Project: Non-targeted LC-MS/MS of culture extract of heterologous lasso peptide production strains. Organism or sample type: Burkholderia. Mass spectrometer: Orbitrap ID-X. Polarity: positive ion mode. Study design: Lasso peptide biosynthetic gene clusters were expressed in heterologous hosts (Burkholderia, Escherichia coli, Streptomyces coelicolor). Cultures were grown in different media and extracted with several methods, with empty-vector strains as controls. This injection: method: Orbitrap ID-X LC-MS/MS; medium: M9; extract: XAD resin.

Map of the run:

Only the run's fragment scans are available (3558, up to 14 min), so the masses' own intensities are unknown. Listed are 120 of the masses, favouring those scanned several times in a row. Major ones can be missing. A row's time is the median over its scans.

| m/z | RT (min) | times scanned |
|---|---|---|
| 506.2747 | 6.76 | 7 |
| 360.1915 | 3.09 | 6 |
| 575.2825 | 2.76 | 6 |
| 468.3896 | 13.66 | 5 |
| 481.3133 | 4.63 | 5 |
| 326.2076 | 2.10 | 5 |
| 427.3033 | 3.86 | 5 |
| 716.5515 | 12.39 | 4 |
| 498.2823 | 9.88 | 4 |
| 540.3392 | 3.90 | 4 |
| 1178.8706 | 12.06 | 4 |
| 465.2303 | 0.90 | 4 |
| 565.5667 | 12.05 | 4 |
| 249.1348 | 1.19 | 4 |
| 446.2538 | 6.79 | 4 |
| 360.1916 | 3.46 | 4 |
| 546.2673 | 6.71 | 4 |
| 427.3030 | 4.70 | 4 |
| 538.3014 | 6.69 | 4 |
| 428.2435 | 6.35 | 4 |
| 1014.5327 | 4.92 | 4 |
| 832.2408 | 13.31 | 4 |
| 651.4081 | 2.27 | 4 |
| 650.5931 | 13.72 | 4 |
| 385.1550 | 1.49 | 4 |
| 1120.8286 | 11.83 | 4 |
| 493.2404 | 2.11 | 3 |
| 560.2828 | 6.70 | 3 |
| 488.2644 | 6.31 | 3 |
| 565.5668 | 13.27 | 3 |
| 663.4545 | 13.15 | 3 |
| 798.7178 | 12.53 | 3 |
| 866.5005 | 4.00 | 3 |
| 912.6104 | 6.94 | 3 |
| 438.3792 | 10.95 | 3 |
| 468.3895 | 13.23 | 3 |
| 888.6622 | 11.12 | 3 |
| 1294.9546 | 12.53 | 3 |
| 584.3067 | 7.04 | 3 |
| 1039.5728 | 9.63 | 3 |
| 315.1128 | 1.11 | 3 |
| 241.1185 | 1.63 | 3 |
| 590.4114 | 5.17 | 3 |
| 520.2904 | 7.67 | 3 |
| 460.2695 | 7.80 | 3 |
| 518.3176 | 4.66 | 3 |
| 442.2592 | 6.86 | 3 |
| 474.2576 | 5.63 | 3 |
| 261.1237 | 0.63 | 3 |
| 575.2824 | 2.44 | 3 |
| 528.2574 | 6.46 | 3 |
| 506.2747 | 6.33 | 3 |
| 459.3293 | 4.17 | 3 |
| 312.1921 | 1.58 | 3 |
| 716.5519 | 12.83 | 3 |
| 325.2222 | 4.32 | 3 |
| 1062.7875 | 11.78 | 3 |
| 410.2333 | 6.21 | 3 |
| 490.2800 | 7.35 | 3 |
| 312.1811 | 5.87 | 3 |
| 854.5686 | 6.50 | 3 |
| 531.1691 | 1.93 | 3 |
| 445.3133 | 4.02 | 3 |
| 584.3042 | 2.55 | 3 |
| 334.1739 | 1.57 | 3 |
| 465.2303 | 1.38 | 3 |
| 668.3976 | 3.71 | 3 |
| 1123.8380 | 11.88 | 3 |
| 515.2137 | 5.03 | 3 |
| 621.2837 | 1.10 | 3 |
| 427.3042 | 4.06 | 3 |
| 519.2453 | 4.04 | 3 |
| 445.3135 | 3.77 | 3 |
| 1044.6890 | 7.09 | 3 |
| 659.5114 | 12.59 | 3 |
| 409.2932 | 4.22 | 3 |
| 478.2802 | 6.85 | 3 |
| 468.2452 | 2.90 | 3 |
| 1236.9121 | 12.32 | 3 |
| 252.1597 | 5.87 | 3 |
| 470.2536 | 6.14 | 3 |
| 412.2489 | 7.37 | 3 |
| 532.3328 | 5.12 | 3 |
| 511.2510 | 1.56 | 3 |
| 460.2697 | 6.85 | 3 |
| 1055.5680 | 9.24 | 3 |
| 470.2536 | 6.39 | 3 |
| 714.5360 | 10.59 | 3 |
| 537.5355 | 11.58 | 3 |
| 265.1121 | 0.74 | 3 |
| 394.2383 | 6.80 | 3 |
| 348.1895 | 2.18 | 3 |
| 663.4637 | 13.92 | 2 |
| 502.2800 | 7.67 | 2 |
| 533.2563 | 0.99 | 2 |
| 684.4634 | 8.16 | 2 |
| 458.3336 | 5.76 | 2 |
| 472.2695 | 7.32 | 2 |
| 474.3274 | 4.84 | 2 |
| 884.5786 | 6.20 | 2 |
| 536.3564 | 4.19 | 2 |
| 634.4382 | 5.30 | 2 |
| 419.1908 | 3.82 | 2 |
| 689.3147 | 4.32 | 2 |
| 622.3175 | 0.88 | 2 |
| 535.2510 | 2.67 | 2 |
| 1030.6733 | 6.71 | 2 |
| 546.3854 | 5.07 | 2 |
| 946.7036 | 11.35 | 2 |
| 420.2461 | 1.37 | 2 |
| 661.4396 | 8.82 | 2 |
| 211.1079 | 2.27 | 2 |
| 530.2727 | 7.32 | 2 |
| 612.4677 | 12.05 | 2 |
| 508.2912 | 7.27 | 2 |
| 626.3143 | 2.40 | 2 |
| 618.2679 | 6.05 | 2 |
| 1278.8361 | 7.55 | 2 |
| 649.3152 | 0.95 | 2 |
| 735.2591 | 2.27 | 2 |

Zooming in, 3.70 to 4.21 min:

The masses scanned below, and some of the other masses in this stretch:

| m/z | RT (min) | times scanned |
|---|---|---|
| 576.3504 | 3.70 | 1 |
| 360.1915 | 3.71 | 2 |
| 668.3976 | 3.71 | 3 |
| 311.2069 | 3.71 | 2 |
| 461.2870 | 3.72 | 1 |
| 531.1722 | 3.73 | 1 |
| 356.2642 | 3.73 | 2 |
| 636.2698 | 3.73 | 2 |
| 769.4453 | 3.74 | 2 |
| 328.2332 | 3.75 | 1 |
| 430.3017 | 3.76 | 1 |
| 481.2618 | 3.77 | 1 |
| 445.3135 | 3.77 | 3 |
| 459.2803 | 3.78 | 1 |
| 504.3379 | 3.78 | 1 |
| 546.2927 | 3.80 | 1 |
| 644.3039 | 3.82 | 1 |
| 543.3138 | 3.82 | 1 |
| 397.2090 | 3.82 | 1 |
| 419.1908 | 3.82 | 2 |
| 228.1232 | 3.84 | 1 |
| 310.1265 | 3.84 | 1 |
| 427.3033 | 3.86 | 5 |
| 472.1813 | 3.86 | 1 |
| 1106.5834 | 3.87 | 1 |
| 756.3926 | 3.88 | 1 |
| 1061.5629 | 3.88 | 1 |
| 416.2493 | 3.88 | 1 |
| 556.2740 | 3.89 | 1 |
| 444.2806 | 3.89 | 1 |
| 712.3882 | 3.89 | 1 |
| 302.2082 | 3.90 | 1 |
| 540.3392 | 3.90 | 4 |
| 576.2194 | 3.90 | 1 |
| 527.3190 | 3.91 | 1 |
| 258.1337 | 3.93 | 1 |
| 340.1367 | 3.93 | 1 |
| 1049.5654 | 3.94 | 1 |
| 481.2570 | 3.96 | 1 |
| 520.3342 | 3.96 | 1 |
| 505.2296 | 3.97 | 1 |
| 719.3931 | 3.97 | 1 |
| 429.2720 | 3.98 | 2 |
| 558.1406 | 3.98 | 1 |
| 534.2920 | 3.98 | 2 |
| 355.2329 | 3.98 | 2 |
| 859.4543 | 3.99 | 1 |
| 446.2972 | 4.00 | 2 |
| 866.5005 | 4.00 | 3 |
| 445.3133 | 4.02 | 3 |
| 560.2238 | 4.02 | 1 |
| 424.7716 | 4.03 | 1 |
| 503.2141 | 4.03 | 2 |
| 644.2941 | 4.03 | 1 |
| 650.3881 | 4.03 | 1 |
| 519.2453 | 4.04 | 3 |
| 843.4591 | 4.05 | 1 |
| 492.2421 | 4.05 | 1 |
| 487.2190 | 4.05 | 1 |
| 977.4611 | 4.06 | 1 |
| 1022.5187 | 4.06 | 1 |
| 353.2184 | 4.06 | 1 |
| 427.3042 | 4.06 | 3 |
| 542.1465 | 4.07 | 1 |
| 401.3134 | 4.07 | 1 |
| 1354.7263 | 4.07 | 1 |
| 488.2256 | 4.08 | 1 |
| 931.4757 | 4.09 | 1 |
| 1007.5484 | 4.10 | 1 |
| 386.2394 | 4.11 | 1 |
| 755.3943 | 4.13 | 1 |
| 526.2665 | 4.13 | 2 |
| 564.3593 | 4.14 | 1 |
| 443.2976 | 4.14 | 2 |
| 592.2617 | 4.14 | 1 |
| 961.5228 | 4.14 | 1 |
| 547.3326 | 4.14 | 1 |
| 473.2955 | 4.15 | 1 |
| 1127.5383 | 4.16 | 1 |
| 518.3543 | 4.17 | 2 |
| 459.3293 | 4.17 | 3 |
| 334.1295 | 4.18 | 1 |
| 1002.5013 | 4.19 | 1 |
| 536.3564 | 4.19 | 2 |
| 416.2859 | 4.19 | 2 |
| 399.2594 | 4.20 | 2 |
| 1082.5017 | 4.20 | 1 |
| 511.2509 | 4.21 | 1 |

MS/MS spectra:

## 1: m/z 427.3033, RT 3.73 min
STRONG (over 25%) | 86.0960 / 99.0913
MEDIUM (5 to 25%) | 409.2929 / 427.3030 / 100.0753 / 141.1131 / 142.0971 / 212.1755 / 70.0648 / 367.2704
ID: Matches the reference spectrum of leupeptin. Formula C20H38N6O4, ion [M+H]+, structure CC(=O)NC(CC(C)C)C(=O)NC(CC(C)C)C(=O)NC(C=O)CCCN=C(N)N. Stereochemistry is not determined. Belongs to Organic acids and derivatives > Carboxylic acids and derivatives.
Peak assignments: 427.3030 = C20H39N6O4+ precursor; 409.2929 = C20H37N6O3+; 367.2704 = C19H35N4O3+; 212.1755 = C11H22N3O+; 142.0971 = C6H12N3O+; 141.1131 = C6H13N4+; 100.0753 = C5H10NO+; 99.0913 = C5H11N2+; 86.0960 = C5H12N+; 70.0648 = C4H8N+

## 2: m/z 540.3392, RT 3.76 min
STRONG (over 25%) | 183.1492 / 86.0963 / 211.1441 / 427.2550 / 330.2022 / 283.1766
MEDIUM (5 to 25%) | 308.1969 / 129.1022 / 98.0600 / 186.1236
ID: Likely formula C26H45N5O7 ([M+H]+, ion C26H46N5O7+). (p = 0.97). Likely class: Polypeptides.
Peak assignments: 427.2550 = C20H35N4O6+; 330.2022 = C15H28N3O5+; 308.1969 = C16H26N3O3+; 283.1766 = C13H23N4O3+; 211.1441 = C11H19N2O2+; 186.1236 = C8H16N3O2+; 183.1492 = C10H19N2O+; 129.1022 = C6H13N2O+; 98.0600 = C5H8NO+; 86.0963 = C5H12N+
Ranked candidates for C26H45N5O7 [M+H]+: 0.46 CCC(C)C(N)C(=O)N1CCCC1C(=O)N1CCCC1C(=O)NC(CC(C)C)C(=O)NC(C(=O)O)C(C)O; 0.04 CCC(C)C(N)C(=O)N1CCCC1C(=O)N1CCCC1C(=O)NC(C(=O)NC(C(=O)O)C(C)O)C(C)CC (in silico); 0.03 CC(C)CC(N)C(=O)N1CCCC1C(=O)N1CCCC1C(=O)NC(CC(C)C)C(=O)NC(C(=O)O)C(C)O (in silico); 0.47 other

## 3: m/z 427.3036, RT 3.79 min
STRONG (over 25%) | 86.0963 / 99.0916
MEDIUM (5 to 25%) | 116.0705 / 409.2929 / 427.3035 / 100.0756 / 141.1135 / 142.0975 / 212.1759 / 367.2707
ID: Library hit: leupeptin; C20H38N6O4; [M+H]+; CC(=O)NC(CC(C)C)C(=O)NC(CC(C)C)C(=O)NC(C=O)CCCN=C(N)N. No standard was run, so an isomer is possible. Compound class: Organic acids and derivatives / Carboxylic acids and derivatives.
Peak assignments: 427.3035 = C20H39N6O4+ precursor; 409.2929 = C20H37N6O3+; 367.2707 = C19H35N4O3+; 212.1759 = C11H22N3O+; 142.0975 = C6H12N3O+; 141.1135 = C6H13N4+; 100.0756 = C5H10NO+; 99.0916 = C5H11N2+; 86.0963 = C5H12N+

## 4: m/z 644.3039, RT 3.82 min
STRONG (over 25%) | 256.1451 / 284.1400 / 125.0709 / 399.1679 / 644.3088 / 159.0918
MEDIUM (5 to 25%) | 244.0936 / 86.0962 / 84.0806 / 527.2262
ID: Likely formula C30H41N7O9 ([M+H]+, ion C30H42N7O9+). (p = 0.96). Likely class: Polypeptides.
Peak assignments: 644.3088 = C30H42N7O9+ precursor; 399.1679 = C22H25NO6+•; 284.1400 = C16H18N3O2+; 256.1451 = C15H18N3O+; 244.0936 = C10H10N7O+; 159.0918 = C10H11N2+; 125.0709 = C6H9N2O+; 86.0962 = C5H12N+; 84.0806 = C5H10N+
Ranked candidates for C30H41N7O9 [M+H]+: 0.20 CC(C)C(NC(=O)C(CCC(N)=O)NC(=O)C(CC(=O)O)NC(=O)C(Cc1c[nH]c2ccccc12)NC(=O)C1CCCN1)C(=O)O (in silico); 0.80 other

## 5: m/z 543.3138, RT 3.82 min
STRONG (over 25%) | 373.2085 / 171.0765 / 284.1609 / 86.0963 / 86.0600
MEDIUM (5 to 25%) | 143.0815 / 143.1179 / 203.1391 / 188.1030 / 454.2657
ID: Likely formula C24H42N6O8 ([M+H]+, ion C24H43N6O8+). (p = 0.98). Likely class: Carboxylic acids and derivatives.
Peak assignments: 454.2657 = C21H36N5O6+; 373.2085 = C16H29N4O6+; 284.1609 = C13H22N3O4+; 203.1391 = C9H19N2O3+; 188.1030 = C7H14N3O3+; 171.0765 = C7H11N2O3+; 143.1179 = C7H15N2O+; 143.0815 = C6H11N2O2+; 86.0963 = C5H12N+; 86.0600 = C4H8NO+

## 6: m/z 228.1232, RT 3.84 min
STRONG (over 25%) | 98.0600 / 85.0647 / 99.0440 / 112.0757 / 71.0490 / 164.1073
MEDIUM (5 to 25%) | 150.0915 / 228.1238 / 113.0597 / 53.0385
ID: Composition C11H18NO4+; not identified further. (p = 1.00).
Peak assignments: 228.1238 = C11H18NO4+ precursor; 164.1073 = C10H14NO+; 150.0915 = C9H12NO+; 113.0597 = C6H9O2+; 112.0757 = C6H10NO+; 99.0440 = C5H7O2+; 98.0600 = C5H8NO+; 85.0647 = C5H9O+; 71.0490 = C4H7O+; 53.0385 = C4H5+

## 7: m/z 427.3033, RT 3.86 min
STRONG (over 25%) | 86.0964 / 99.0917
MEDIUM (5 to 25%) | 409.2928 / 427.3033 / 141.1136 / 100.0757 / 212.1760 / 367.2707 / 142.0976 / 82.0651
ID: C20H38N6O4, seen as [M+H]+. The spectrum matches leupeptin, O=C(C)NC(CC(C)C)C(=O)NC(CC(C)C)C(=O)NC(C=O)CCCN=C(N)N (MSI level 2). No standard was run, so an isomer is possible. Class: Organic acids and derivatives > Carboxylic acids and derivatives.
Peak assignments: 427.3033 = C20H39N6O4+ precursor; 409.2928 = C20H37N6O3+; 367.2707 = C19H35N4O3+; 212.1760 = C11H22N3O+; 142.0976 = C6H12N3O+; 141.1136 = C6H13N4+; 100.0757 = C5H10NO+; 99.0917 = C5H11N2+; 86.0964 = C5H12N+; 82.0651 = C5H8N+

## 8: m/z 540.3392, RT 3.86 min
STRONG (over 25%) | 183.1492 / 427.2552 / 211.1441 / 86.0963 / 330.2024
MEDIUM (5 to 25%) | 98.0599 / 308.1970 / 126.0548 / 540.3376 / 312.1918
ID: Likely formula C26H45N5O7 ([M+H]+, ion C26H46N5O7+). (p = 1.00). Likely class: Polypeptides.
Peak assignments: 540.3376 = C26H46N5O7+ precursor; 427.2552 = C20H35N4O6+; 330.2024 = C15H28N3O5+; 312.1918 = C15H26N3O4+; 308.1970 = C16H26N3O3+; 211.1441 = C11H19N2O2+; 183.1492 = C10H19N2O+; 126.0548 = C6H8NO2+; 98.0599 = C5H8NO+; 86.0963 = C5H12N+
Ranked candidates for C26H45N5O7 [M+H]+: 0.46 CCC(C)C(N)C(=O)N1CCCC1C(=O)N1CCCC1C(=O)NC(CC(C)C)C(=O)NC(C(=O)O)C(C)O; 0.04 CCC(C)C(N)C(=O)N1CCCC1C(=O)N1CCCC1C(=O)NC(C(=O)NC(C(=O)O)C(C)O)C(C)CC (in silico); 0.03 CC(C)CC(N)C(=O)N1CCCC1C(=O)N1CCCC1C(=O)NC(CC(C)C)C(=O)NC(C(=O)O)C(C)O (in silico); 0.47 other

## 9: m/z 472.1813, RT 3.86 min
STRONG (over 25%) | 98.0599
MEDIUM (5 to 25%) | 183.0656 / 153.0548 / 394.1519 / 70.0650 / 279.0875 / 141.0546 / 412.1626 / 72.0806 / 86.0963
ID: Fragments with one fitting formula: 153.0548 C8H9O3+, 141.0546 C7H9O3+, 98.0599 C5H8NO+, 86.0963 C5H12N+, 72.0806 C4H10N+, 70.0650 C4H8N+.

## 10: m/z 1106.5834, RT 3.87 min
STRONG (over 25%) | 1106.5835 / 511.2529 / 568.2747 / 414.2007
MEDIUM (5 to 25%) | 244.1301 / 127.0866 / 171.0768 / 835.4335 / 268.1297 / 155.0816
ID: Fragments with one fitting formula: 171.0768 C7H11N2O3+, 155.0816 C7H11N2O2+, 127.0866 C6H11N2O+.

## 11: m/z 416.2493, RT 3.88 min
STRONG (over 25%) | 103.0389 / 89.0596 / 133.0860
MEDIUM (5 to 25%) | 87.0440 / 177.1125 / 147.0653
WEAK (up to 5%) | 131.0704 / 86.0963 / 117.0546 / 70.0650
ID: Likely formula C17H34O10 ([M+NH4]+, ion C17H38NO10+). (p = 0.93).
Peak assignments: 177.1125 = C8H17O4+; 147.0653 = C6H11O4+; 103.0389 = C4H7O3+; 89.0596 = C4H9O2+; 87.0440 = C4H7O2+
Ranked candidates for C17H34O10 [M+NH4]+: 0.37 COC(=O)COCCOCCOCCOCCOCCOCCOCCO; 0.07 O=C(O)CCOCCOCCOCCOCCOCCOCCOCCO; 0.56 other

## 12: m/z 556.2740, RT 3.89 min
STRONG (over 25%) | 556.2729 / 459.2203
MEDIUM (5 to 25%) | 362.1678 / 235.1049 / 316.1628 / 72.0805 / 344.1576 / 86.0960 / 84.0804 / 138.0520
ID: Likely formula C26H39N5O7 ([M+Na]+, ion C26H39N5NaO7+). (p = 0.96). Likely class: Polypeptides.
Peak assignments: 556.2729 = C26H39N5NaO7+ precursor; 459.2203 = C21H32N4NaO6+; 344.1576 = C16H23N3NaO4+; 316.1628 = C15H23N3NaO3+; 235.1049 = C10H16N2NaO3+; 138.0520 = C5H9NNaO2+; 86.0960 = C5H12N+; 84.0804 = C5H10N+; 72.0805 = C4H10N+
Ranked candidates for C26H39N5O7 [M+Na]+: 0.09 CCC(C)C(NC(=O)C1CCCN1C(=O)C1CCC(=O)N1)C(=O)N1CCCC1C(=O)N1CCCC1C(=O)O (in silico); 0.04 CC(C)CC(NC(=O)C1CCCN1C(=O)C1CCC(=O)N1)C(=O)N1CCCC1C(=O)N1CCCC1C(=O)O (in silico); 0.87 other

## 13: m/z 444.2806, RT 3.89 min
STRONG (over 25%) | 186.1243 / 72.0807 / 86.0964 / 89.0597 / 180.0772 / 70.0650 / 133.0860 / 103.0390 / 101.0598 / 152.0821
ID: Likely formula C20H37N5O6 ([M+H]+, ion C20H38N5O6+). This scan alone may not settle the call. (p = 0.80).
Peak assignments: 186.1243 = C8H16N3O2+; 180.0772 = C8H10N3O2+; 152.0821 = C7H10N3O+; 103.0390 = C4H7O3+; 101.0598 = C5H9O2+; 89.0597 = C4H9O2+; 86.0964 = C5H12N+; 72.0807 = C4H10N+; 70.0650 = C4H8N+

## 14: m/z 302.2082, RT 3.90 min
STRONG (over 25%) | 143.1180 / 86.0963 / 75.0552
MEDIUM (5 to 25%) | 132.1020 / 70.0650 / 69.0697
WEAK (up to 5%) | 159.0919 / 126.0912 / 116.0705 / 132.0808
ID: Likely formula C14H27N3O4 ([M+H]+, ion C14H28N3O4+). (p = 0.98).
Peak assignments: 159.0919 = C10H11N2+; 143.1180 = C7H15N2O+; 132.1020 = C6H14NO2+; 86.0963 = C5H12N+; 75.0552 = C2H7N2O+; 70.0650 = C4H8N+; 69.0697 = C5H9+
Ranked candidates for C14H27N3O4 [M+H]+: 0.17 Gly-Ile-Ile, CCC(C)C(NC(=O)C(NC(=O)CN)C(C)CC)C(=O)O; 0.05 Gly-Leu-Ile, CCC(C)C(NC(=O)C(CC(C)C)NC(=O)CN)C(=O)O; 0.04 Gly-Ile-Leu, CCC(C)C(NC(=O)CN)C(=O)NC(CC(C)C)C(=O)O; 0.74 other

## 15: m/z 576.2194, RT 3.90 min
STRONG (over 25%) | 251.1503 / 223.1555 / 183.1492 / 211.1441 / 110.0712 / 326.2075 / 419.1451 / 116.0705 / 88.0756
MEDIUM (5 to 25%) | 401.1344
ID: Fragments with one fitting formula: 116.0705 C5H10NO2+, 110.0712 C5H8N3+, 88.0756 C4H10NO+. Possible markers: 110.0712 (histidine immonium).

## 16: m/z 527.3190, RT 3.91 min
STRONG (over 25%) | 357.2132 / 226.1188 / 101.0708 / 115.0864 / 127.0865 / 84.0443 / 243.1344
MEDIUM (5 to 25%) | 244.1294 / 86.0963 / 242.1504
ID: Likely formula C24H42N6O7 ([M+H]+, ion C24H43N6O7+). (p = 1.00). Likely class: Polypeptides.
Peak assignments: 357.2132 = C16H29N4O5+; 244.1294 = C10H18N3O4+; 242.1504 = C11H20N3O3+; 226.1188 = C10H16N3O3+; 127.0865 = C6H11N2O+; 115.0864 = C5H11N2O+; 101.0708 = C4H9N2O+; 86.0963 = C5H12N+; 84.0443 = C4H6NO+

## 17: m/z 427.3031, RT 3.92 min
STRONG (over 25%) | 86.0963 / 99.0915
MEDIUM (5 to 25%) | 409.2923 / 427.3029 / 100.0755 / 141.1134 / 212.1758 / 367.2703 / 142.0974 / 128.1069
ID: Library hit: leupeptin; C20H38N6O4; [M+H]+; NC(N)=NCCCC(C=O)NC(=O)C(CC(C)C)NC(=O)C(CC(C)C)NC(C)=O. Regioisomers cannot be ruled out by MS2. Compound class: Carboxylic acids and derivatives.
Peak assignments: 427.3029 = C20H39N6O4+ precursor; 409.2923 = C20H37N6O3+; 367.2703 = C19H35N4O3+; 212.1758 = C11H22N3O+; 142.0974 = C6H12N3O+; 141.1134 = C6H13N4+; 128.1069 = C7H14NO+; 100.0755 = C5H10NO+; 99.0915 = C5H11N2+; 86.0963 = C5H12N+

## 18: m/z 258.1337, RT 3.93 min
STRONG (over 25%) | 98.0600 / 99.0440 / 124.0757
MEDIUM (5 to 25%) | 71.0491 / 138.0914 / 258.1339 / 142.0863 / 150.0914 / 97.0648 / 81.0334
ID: Composition C12H20NO5+; not identified further. (p = 1.00).
Peak assignments: 258.1339 = C12H20NO5+ precursor; 150.0914 = C9H12NO+; 142.0863 = C7H12NO2+; 138.0914 = C8H12NO+; 124.0757 = C7H10NO+; 99.0440 = C5H7O2+; 98.0600 = C5H8NO+; 97.0648 = C6H9O+; 81.0334 = C5H5O+; 71.0491 = C4H7O+

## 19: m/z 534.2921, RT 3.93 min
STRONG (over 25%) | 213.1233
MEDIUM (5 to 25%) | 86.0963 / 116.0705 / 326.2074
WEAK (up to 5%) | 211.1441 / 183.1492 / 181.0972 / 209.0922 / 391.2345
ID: Likely formula C26H39N5O7 ([M+H]+, ion C26H40N5O7+). (p = 0.92).
Peak assignments: 326.2074 = C16H28N3O4+; 213.1233 = C10H17N2O3+; 211.1441 = C11H19N2O2+; 183.1492 = C10H19N2O+; 116.0705 = C5H10NO2+; 86.0963 = C5H12N+

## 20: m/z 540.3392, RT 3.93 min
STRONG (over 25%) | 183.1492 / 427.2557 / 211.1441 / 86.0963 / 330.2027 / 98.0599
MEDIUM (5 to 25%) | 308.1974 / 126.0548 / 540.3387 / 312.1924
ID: Likely formula C26H45N5O7 ([M+H]+, ion C26H46N5O7+). (p = 1.00). Likely class: Polypeptides.
Peak assignments: 540.3387 = C26H46N5O7+ precursor; 427.2557 = C20H35N4O6+; 330.2027 = C15H28N3O5+; 312.1924 = C15H26N3O4+; 308.1974 = C16H26N3O3+; 211.1441 = C11H19N2O2+; 183.1492 = C10H19N2O+; 126.0548 = C6H8NO2+; 98.0599 = C5H8NO+; 86.0963 = C5H12N+
Ranked candidates for C26H45N5O7 [M+H]+: 0.46 CCC(C)C(N)C(=O)N1CCCC1C(=O)N1CCCC1C(=O)NC(CC(C)C)C(=O)NC(C(=O)O)C(C)O; 0.04 CCC(C)C(N)C(=O)N1CCCC1C(=O)N1CCCC1C(=O)NC(C(=O)NC(C(=O)O)C(C)O)C(C)CC (in silico); 0.03 CC(C)CC(N)C(=O)N1CCCC1C(=O)N1CCCC1C(=O)NC(CC(C)C)C(=O)NC(C(=O)O)C(C)O (in silico); 0.47 other

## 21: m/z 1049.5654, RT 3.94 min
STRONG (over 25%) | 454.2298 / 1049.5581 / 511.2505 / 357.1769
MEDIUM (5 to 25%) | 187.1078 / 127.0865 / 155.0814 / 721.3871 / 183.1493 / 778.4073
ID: Fragments with one fitting formula: 155.0814 C7H11N2O2+, 127.0865 C6H11N2O+.

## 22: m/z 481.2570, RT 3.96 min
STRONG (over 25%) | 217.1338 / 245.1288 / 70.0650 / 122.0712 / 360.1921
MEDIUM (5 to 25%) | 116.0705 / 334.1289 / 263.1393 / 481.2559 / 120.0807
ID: Fragments with one fitting formula: 122.0712 C6H8N3+, 120.0807 C8H10N+, 116.0705 C5H10NO2+, 70.0650 C4H8N+. Possible markers: 70.0650 (proline immonium).

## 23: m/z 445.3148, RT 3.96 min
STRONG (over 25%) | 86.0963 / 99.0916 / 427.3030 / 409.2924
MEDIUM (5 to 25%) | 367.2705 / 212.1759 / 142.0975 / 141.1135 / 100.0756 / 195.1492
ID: Likely formula C20H40N6O5 ([M+H]+, ion C20H41N6O5+). (p = 0.98). Likely class: Carboxylic acids and derivatives.
Peak assignments: 427.3030 = C20H39N6O4+; 409.2924 = C20H37N6O3+; 367.2705 = C19H35N4O3+; 212.1759 = C11H22N3O+; 195.1492 = C11H19N2O+; 142.0975 = C6H12N3O+; 141.1135 = C6H13N4+; 100.0756 = C5H10NO+; 99.0916 = C5H11N2+; 86.0963 = C5H12N+

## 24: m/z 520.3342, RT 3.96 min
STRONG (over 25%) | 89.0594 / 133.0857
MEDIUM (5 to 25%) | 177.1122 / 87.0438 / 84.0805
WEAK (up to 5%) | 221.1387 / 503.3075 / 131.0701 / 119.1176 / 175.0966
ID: Composition C22H50NO12+; not identified further. (p = 0.98). Likely class: Organooxygen compounds.
Peak assignments: 177.1122 = C8H17O4+; 89.0594 = C4H9O2+; 87.0438 = C4H7O2+

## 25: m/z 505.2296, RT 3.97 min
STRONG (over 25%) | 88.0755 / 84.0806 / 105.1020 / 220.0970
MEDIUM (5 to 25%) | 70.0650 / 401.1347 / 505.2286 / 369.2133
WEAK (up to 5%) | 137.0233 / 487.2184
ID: Likely formula C24H32N4O8 ([M+H]+, ion C24H33N4O8+). (p = 0.98). Likely class: Benzene and substituted derivatives.
Peak assignments: 505.2286 = C24H33N4O8+ precursor; 487.2184 = C24H31N4O7+; 401.1347 = C20H21N2O7+; 369.2133 = C17H29N4O5+; 220.0970 = C12H14NO3+; 137.0233 = C7H5O3+; 105.1020 = C4H13N2O+; 88.0755 = C4H10NO+; 84.0806 = C5H10N+; 70.0650 = C4H8N+

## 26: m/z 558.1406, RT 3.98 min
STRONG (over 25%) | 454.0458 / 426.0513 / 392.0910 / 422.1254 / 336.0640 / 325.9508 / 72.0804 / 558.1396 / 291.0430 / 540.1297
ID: Precursor loses H2O to 540.1297. Fragments with one fitting formula: 72.0804 C4H10N+.

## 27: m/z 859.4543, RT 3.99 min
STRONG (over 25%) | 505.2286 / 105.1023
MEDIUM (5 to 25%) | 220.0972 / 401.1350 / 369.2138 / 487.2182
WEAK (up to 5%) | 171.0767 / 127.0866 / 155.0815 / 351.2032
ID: Best ion formula, uncertain: C36H63N10O14+. This ion alone may not settle the call. (p = 0.54).
Peak assignments: 220.0972 = C12H14NO3+; 171.0767 = C7H11N2O3+; 105.1023 = C4H13N2O+

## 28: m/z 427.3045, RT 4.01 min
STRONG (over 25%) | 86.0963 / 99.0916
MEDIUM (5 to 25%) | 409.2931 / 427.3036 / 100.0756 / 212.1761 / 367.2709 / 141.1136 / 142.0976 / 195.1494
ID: Elutes with scan 23, and the two masses fit one molecule, C20H40N6O5, as [M+H]+ there and [M+H-H2O]+ here. From this scan alone: C20H38N6O4, seen as [M+H]+. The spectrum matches leupeptin, O=C(C)NC(CC(C)C)C(=O)NC(CC(C)C)C(=O)NC(C=O)CCCN=C(N)N (MSI level 2). A positional isomer or stereoisomer could give the same spectrum. Compound class: Organic acids and derivatives > Carboxylic acids and derivatives.
Peak assignments: 427.3036 = C20H39N6O4+ precursor; 409.2931 = C20H37N6O3+; 367.2709 = C19H35N4O3+; 212.1761 = C11H22N3O+; 195.1494 = C11H19N2O+; 142.0976 = C6H12N3O+; 141.1136 = C6H13N4+; 100.0756 = C5H10NO+; 99.0916 = C5H11N2+; 86.0963 = C5H12N+

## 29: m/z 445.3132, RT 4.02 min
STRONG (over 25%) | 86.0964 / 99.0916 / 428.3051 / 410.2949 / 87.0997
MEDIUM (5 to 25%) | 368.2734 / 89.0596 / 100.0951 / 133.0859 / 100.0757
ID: Likely formula C20H37N5O5 ([M+NH4]+, ion C20H41N6O5+). (p = 0.75).
Peak assignments: 100.0757 = C5H10NO+; 99.0916 = C5H11N2+; 86.0964 = C5H12N+
Ranked candidates for C20H37N5O5 [M+NH4]+: 0.14 CC(=O)NC(CC(C)C)C(=O)NC(CC(C)C)C(=O)NC(C=O)CCCNC(N)=O; 0.86 other

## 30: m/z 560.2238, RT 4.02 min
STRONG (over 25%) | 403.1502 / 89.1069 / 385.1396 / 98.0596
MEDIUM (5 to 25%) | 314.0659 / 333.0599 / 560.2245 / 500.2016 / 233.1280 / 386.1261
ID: Precursor loses C2H4O2 to 500.2016. Fragments with one fitting formula: 98.0596 C5H8NO+, 89.1069 C4H13N2+.

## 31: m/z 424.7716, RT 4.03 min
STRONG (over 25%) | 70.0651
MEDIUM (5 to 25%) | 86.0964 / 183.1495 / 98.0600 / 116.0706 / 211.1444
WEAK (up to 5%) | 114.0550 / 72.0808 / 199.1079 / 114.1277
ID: Fragments with one fitting formula: 116.0706 C5H10NO2+, 98.0600 C5H8NO+, 86.0964 C5H12N+, 70.0651 C4H8N+. Possible markers: 86.0964 (leucine or isoleucine immonium), 70.0651 (proline immonium).

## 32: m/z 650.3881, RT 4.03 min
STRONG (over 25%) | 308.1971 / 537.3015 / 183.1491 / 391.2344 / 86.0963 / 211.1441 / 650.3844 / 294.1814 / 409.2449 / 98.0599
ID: Likely formula C31H51N7O8 ([M+H]+, ion C31H52N7O8+). (p = 1.00). Likely class: Carboxylic acids and derivatives.
Peak assignments: 650.3844 = C31H52N7O8+ precursor; 537.3015 = C25H41N6O7+; 409.2449 = C20H33N4O5+; 391.2344 = C20H31N4O4+; 308.1971 = C16H26N3O3+; 294.1814 = C15H24N3O3+; 211.1441 = C11H19N2O2+; 183.1491 = C10H19N2O+; 98.0599 = C5H8NO+; 86.0963 = C5H12N+

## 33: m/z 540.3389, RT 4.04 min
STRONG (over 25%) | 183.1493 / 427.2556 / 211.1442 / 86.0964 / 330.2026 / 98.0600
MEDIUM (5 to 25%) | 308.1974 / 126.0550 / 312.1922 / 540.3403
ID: Likely formula C26H45N5O7 ([M+H]+, ion C26H46N5O7+). (p = 1.00). Likely class: Polypeptides.
Peak assignments: 540.3403 = C26H46N5O7+ precursor; 427.2556 = C20H35N4O6+; 330.2026 = C15H28N3O5+; 312.1922 = C15H26N3O4+; 308.1974 = C16H26N3O3+; 211.1442 = C11H19N2O2+; 183.1493 = C10H19N2O+; 126.0550 = C6H8NO2+; 98.0600 = C5H8NO+; 86.0964 = C5H12N+
Ranked candidates for C26H45N5O7 [M+H]+: 0.46 CCC(C)C(N)C(=O)N1CCCC1C(=O)N1CCCC1C(=O)NC(CC(C)C)C(=O)NC(C(=O)O)C(C)O; 0.04 CCC(C)C(N)C(=O)N1CCCC1C(=O)N1CCCC1C(=O)NC(C(=O)NC(C(=O)O)C(C)O)C(C)CC (in silico); 0.03 CC(C)CC(N)C(=O)N1CCCC1C(=O)N1CCCC1C(=O)NC(CC(C)C)C(=O)NC(C(=O)O)C(C)O (in silico); 0.47 other

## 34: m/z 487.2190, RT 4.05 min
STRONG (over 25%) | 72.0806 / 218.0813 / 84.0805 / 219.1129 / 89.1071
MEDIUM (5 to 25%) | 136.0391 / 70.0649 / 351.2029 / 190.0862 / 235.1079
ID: Likely formula C24H30N4O7 ([M+H]+, ion C24H31N4O7+). (p = 0.95). Likely class: Benzene and substituted derivatives.
Peak assignments: 351.2029 = C17H27N4O4+; 235.1079 = C12H15N2O3+; 219.1129 = C12H15N2O2+; 218.0813 = C12H12NO3+; 190.0862 = C11H12NO2+; 136.0391 = C7H6NO2+; 89.1071 = C4H13N2+; 84.0805 = C5H10N+; 72.0806 = C4H10N+; 70.0649 = C4H8N+

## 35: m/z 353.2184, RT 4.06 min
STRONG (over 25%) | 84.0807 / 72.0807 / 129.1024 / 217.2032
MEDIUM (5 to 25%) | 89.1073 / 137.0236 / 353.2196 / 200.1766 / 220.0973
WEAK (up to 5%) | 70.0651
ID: Likely formula C17H28N4O4 ([M+H]+, ion C17H29N4O4+). (p = 0.99). Likely class: Carboxylic acids and derivatives.
Peak assignments: 353.2196 = C17H29N4O4+ precursor; 220.0973 = C12H14NO3+; 137.0236 = C7H5O3+; 129.1024 = C6H13N2O+; 89.1073 = C4H13N2+; 84.0807 = C5H10N+; 72.0807 = C4H10N+; 70.0651 = C4H8N+
Ranked candidates for C17H28N4O4 [M+H]+: 0.13 NCCCCNC(=O)C(N)CCCCNC(=O)c1cccc(O)c1O (in silico); 0.87 other

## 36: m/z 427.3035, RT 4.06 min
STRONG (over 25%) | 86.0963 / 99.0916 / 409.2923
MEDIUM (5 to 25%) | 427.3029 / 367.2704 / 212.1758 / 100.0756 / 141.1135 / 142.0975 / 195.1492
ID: Elutes with scan 23, and the two masses fit one molecule, C20H40N6O5, as [M+H]+ there and [M+H-H2O]+ here. Without that clue: C20H38N6O4, seen as [M+H]+. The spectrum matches leupeptin, CC(=O)NC(CC(C)C)C(=O)NC(CC(C)C)C(=O)NC(C=O)CCCN=C(N)N (MSI level 2). Regioisomers cannot be ruled out by MS2. Compound class: Carboxylic acids and derivatives.
Peak assignments: 427.3029 = C20H39N6O4+ precursor; 409.2923 = C20H37N6O3+; 367.2704 = C19H35N4O3+; 212.1758 = C11H22N3O+; 195.1492 = C11H19N2O+; 142.0975 = C6H12N3O+; 141.1135 = C6H13N4+; 100.0756 = C5H10NO+; 99.0916 = C5H11N2+; 86.0963 = C5H12N+

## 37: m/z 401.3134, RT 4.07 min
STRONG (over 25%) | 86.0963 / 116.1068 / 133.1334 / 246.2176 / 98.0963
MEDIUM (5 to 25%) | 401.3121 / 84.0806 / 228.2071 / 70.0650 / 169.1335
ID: Likely formula C20H40N4O4 ([M+H]+, ion C20H41N4O4+). (p = 1.00). Likely class: Carboxylic acids and derivatives.
Peak assignments: 401.3121 = C20H41N4O4+ precursor; 246.2176 = C12H28N3O2+; 228.2071 = C12H26N3O+; 169.1335 = C9H17N2O+; 133.1334 = C6H17N2O+; 116.1068 = C6H14NO+; 98.0963 = C6H12N+; 86.0963 = C5H12N+; 84.0806 = C5H10N+; 70.0650 = C4H8N+

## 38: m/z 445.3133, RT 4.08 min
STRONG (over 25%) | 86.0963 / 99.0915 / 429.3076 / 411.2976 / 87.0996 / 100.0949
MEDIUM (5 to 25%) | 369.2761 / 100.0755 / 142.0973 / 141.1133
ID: Likely formula C20H37N5O5 ([M+NH4]+, ion C20H41N6O5+). (p = 0.74).
Peak assignments: 142.0973 = C6H12N3O+; 141.1133 = C6H13N4+; 100.0755 = C5H10NO+; 99.0915 = C5H11N2+; 86.0963 = C5H12N+
Ranked candidates for C20H37N5O5 [M+NH4]+: 0.13 CC(=O)NC(CC(C)C)C(=O)NC(CC(C)C)C(=O)NC(C=O)CCCNC(N)=O; 0.87 other

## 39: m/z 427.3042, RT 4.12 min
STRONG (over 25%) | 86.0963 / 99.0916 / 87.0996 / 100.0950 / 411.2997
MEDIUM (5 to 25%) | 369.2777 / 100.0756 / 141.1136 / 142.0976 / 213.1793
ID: Elutes with scan 23, and together they fit one molecule, C20H40N6O5, as [M+H]+ there and [M+H-H2O]+ here. Going by this scan only: [M+H]+ of C20H38N6O4; a weak lead is leupeptin, CC(=O)NC(CC(C)C)C(=O)NC(CC(C)C)C(=O)NC(C=O)CCCNC(=N)N or something close to it. (p = 0.68). Likely class: Carboxylic acids and derivatives.
Peak assignments: 142.0976 = C6H12N3O+; 141.1136 = C6H13N4+; 100.0756 = C5H10NO+; 99.0916 = C5H11N2+; 86.0963 = C5H12N+
Ranked candidates for C20H38N6O4 [M+H]+: 0.13 leupeptin, CC(=O)NC(CC(C)C)C(=O)NC(CC(C)C)C(=O)NC(C=O)CCCNC(=N)N; 0.87 other

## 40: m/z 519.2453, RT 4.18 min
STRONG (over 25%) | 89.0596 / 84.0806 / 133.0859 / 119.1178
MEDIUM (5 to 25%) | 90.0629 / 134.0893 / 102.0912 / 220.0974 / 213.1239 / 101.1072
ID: Fragments with one fitting formula: 119.1178 C5H15N2O+, 102.0912 C5H12NO+, 101.1072 C5H13N2+, 89.0596 C4H9O2+, 84.0806 C5H10N+. Possible markers: 89.0596 (polyethylene glycol unit), 84.0806 (lysine or pipecolate immonium).

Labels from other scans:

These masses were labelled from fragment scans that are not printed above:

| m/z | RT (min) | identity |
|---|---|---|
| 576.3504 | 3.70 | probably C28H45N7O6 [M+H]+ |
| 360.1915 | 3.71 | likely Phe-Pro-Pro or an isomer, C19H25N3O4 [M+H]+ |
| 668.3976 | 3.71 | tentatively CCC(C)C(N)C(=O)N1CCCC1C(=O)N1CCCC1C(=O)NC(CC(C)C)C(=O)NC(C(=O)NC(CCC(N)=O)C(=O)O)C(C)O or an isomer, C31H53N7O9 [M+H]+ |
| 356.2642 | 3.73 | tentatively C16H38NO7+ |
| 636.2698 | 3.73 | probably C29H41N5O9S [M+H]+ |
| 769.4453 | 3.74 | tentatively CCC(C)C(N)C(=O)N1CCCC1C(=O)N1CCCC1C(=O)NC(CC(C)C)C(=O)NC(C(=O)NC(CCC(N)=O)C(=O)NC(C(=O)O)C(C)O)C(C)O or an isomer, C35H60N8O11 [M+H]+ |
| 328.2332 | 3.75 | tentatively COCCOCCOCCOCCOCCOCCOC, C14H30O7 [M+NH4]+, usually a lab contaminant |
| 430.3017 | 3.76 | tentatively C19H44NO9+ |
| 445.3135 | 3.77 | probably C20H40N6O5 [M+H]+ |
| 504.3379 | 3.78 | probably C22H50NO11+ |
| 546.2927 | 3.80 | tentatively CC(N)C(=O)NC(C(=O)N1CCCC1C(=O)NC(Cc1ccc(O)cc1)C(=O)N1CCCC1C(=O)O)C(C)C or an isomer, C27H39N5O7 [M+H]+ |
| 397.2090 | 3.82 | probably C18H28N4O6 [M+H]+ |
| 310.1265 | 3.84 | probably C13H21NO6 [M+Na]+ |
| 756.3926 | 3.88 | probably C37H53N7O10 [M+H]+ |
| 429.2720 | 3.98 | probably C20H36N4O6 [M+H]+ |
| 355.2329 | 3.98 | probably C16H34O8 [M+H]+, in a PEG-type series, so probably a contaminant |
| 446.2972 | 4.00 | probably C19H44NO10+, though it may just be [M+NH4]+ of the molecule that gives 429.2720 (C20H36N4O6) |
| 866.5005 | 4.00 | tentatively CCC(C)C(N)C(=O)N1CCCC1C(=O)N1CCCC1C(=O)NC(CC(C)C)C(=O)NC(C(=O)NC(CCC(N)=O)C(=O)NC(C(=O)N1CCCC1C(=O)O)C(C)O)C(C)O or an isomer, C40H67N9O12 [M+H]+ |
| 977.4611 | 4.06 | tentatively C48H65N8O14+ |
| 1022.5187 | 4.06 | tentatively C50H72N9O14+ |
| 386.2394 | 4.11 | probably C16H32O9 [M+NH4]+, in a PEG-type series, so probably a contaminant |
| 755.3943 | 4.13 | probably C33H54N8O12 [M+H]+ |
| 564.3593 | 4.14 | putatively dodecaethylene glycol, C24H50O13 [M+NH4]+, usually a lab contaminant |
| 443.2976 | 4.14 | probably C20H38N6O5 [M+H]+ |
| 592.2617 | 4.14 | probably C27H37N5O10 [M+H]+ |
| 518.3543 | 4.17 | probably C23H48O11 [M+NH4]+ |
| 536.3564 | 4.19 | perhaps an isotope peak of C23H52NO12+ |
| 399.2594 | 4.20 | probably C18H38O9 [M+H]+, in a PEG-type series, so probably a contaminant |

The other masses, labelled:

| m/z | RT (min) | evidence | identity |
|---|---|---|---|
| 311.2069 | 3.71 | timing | probably [M+H]+ of the molecule that gives 328.2332 (tentatively COCCOCCOCCOCCOCCOCCOC), usually a lab contaminant |
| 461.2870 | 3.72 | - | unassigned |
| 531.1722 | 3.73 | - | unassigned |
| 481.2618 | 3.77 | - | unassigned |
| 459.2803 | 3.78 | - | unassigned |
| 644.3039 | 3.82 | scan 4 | probably C30H41N7O9 [M+H]+ |
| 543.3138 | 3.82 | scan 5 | probably C24H42N6O8 [M+H]+ |
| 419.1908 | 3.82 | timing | probably [M+Na]+ of the molecule that gives 397.2090 (C18H28N4O6) |
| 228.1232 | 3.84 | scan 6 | C11H18NO4+ |
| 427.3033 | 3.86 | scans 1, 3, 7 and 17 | putatively leupeptin or an isomer, C20H38N6O4 [M+H]+ |
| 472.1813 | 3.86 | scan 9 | unassigned |
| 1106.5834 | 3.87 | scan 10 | unassigned |
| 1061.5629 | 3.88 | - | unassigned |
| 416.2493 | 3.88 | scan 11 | probably C17H34O10 [M+NH4]+ |
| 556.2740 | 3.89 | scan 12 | probably C26H39N5O7 [M+Na]+ |
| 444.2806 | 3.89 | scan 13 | probably C20H37N5O6 [M+H]+ |
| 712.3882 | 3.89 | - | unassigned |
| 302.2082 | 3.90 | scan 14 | probably C14H27N3O4 [M+H]+ |
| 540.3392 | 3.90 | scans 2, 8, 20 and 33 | probably C26H45N5O7 [M+H]+ |
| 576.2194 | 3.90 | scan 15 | unassigned |
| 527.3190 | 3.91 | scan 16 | probably C24H42N6O7 [M+H]+ |
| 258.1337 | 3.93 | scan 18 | C12H20NO5+ |
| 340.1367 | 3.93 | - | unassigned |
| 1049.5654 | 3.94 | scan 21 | unassigned |
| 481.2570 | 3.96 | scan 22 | unassigned |
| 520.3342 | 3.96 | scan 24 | C22H50NO12+ |
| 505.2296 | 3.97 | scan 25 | probably C24H32N4O8 [M+H]+ |
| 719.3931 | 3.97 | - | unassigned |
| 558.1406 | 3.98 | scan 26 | unassigned |
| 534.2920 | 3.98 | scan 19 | probably C26H39N5O7 [M+H]+ |
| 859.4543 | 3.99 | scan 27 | tentatively C36H63N10O14+ |
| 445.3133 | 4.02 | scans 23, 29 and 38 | probably C20H40N6O5 [M+H]+ |
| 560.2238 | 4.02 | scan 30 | unassigned |
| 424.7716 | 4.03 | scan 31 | unassigned |
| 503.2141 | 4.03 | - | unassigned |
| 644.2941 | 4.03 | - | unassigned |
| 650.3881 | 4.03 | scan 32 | probably C31H51N7O8 [M+H]+ |
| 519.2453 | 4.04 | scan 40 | unassigned |
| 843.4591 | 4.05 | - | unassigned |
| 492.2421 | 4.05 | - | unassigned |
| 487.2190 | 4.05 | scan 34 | probably C24H30N4O7 [M+H]+ |
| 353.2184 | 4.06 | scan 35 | probably C17H28N4O4 [M+H]+ |
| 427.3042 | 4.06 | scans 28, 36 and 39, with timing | putatively leupeptin or an isomer, C20H38N6O4 [M+H]+, though it may just be [M+H-H2O]+ of the molecule that gives 445.3133 (C20H40N6O5) |
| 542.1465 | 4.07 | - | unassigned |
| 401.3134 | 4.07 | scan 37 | probably C20H40N4O4 [M+H]+ |
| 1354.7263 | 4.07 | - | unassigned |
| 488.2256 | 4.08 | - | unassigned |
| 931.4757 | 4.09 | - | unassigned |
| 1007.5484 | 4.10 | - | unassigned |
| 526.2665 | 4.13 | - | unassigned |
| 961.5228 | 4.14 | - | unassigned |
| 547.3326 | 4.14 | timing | probably [M+H]+ of the molecule that gives 564.3593 (putatively dodecaethylene glycol), usually a lab contaminant |
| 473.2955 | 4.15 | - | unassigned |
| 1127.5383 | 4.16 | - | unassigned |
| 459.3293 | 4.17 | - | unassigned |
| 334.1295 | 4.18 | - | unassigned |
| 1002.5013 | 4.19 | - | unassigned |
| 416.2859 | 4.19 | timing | probably [M+NH4]+ of the molecule that gives 399.2594 (C18H38O9), in a PEG-type series, so probably a contaminant |
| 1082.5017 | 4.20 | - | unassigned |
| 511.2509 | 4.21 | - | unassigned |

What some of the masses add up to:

- At 3.75 min, 2 masses probably come from one molecule, tentatively COCCOCCOCCOCCOCCOCCOC (C14H30O7), usually a lab contaminant: 328.2332 [M+NH4]+ and 311.2069 [M+H]+.
- At 3.82 min, 2 masses probably come from one molecule, C18H28N4O6: 397.2090 [M+H]+ and 419.1908 [M+Na]+.
- At 4.14 min, 2 masses probably come from one molecule, putatively dodecaethylene glycol (C24H50O13), usually a lab contaminant: 564.3593 [M+NH4]+ and 547.3326 [M+H]+.
- At 4.20 min, 2 masses probably come from one molecule, C18H38O9, in a PEG-type series, so probably a contaminant: 399.2594 [M+H]+ and 416.2859 [M+NH4]+.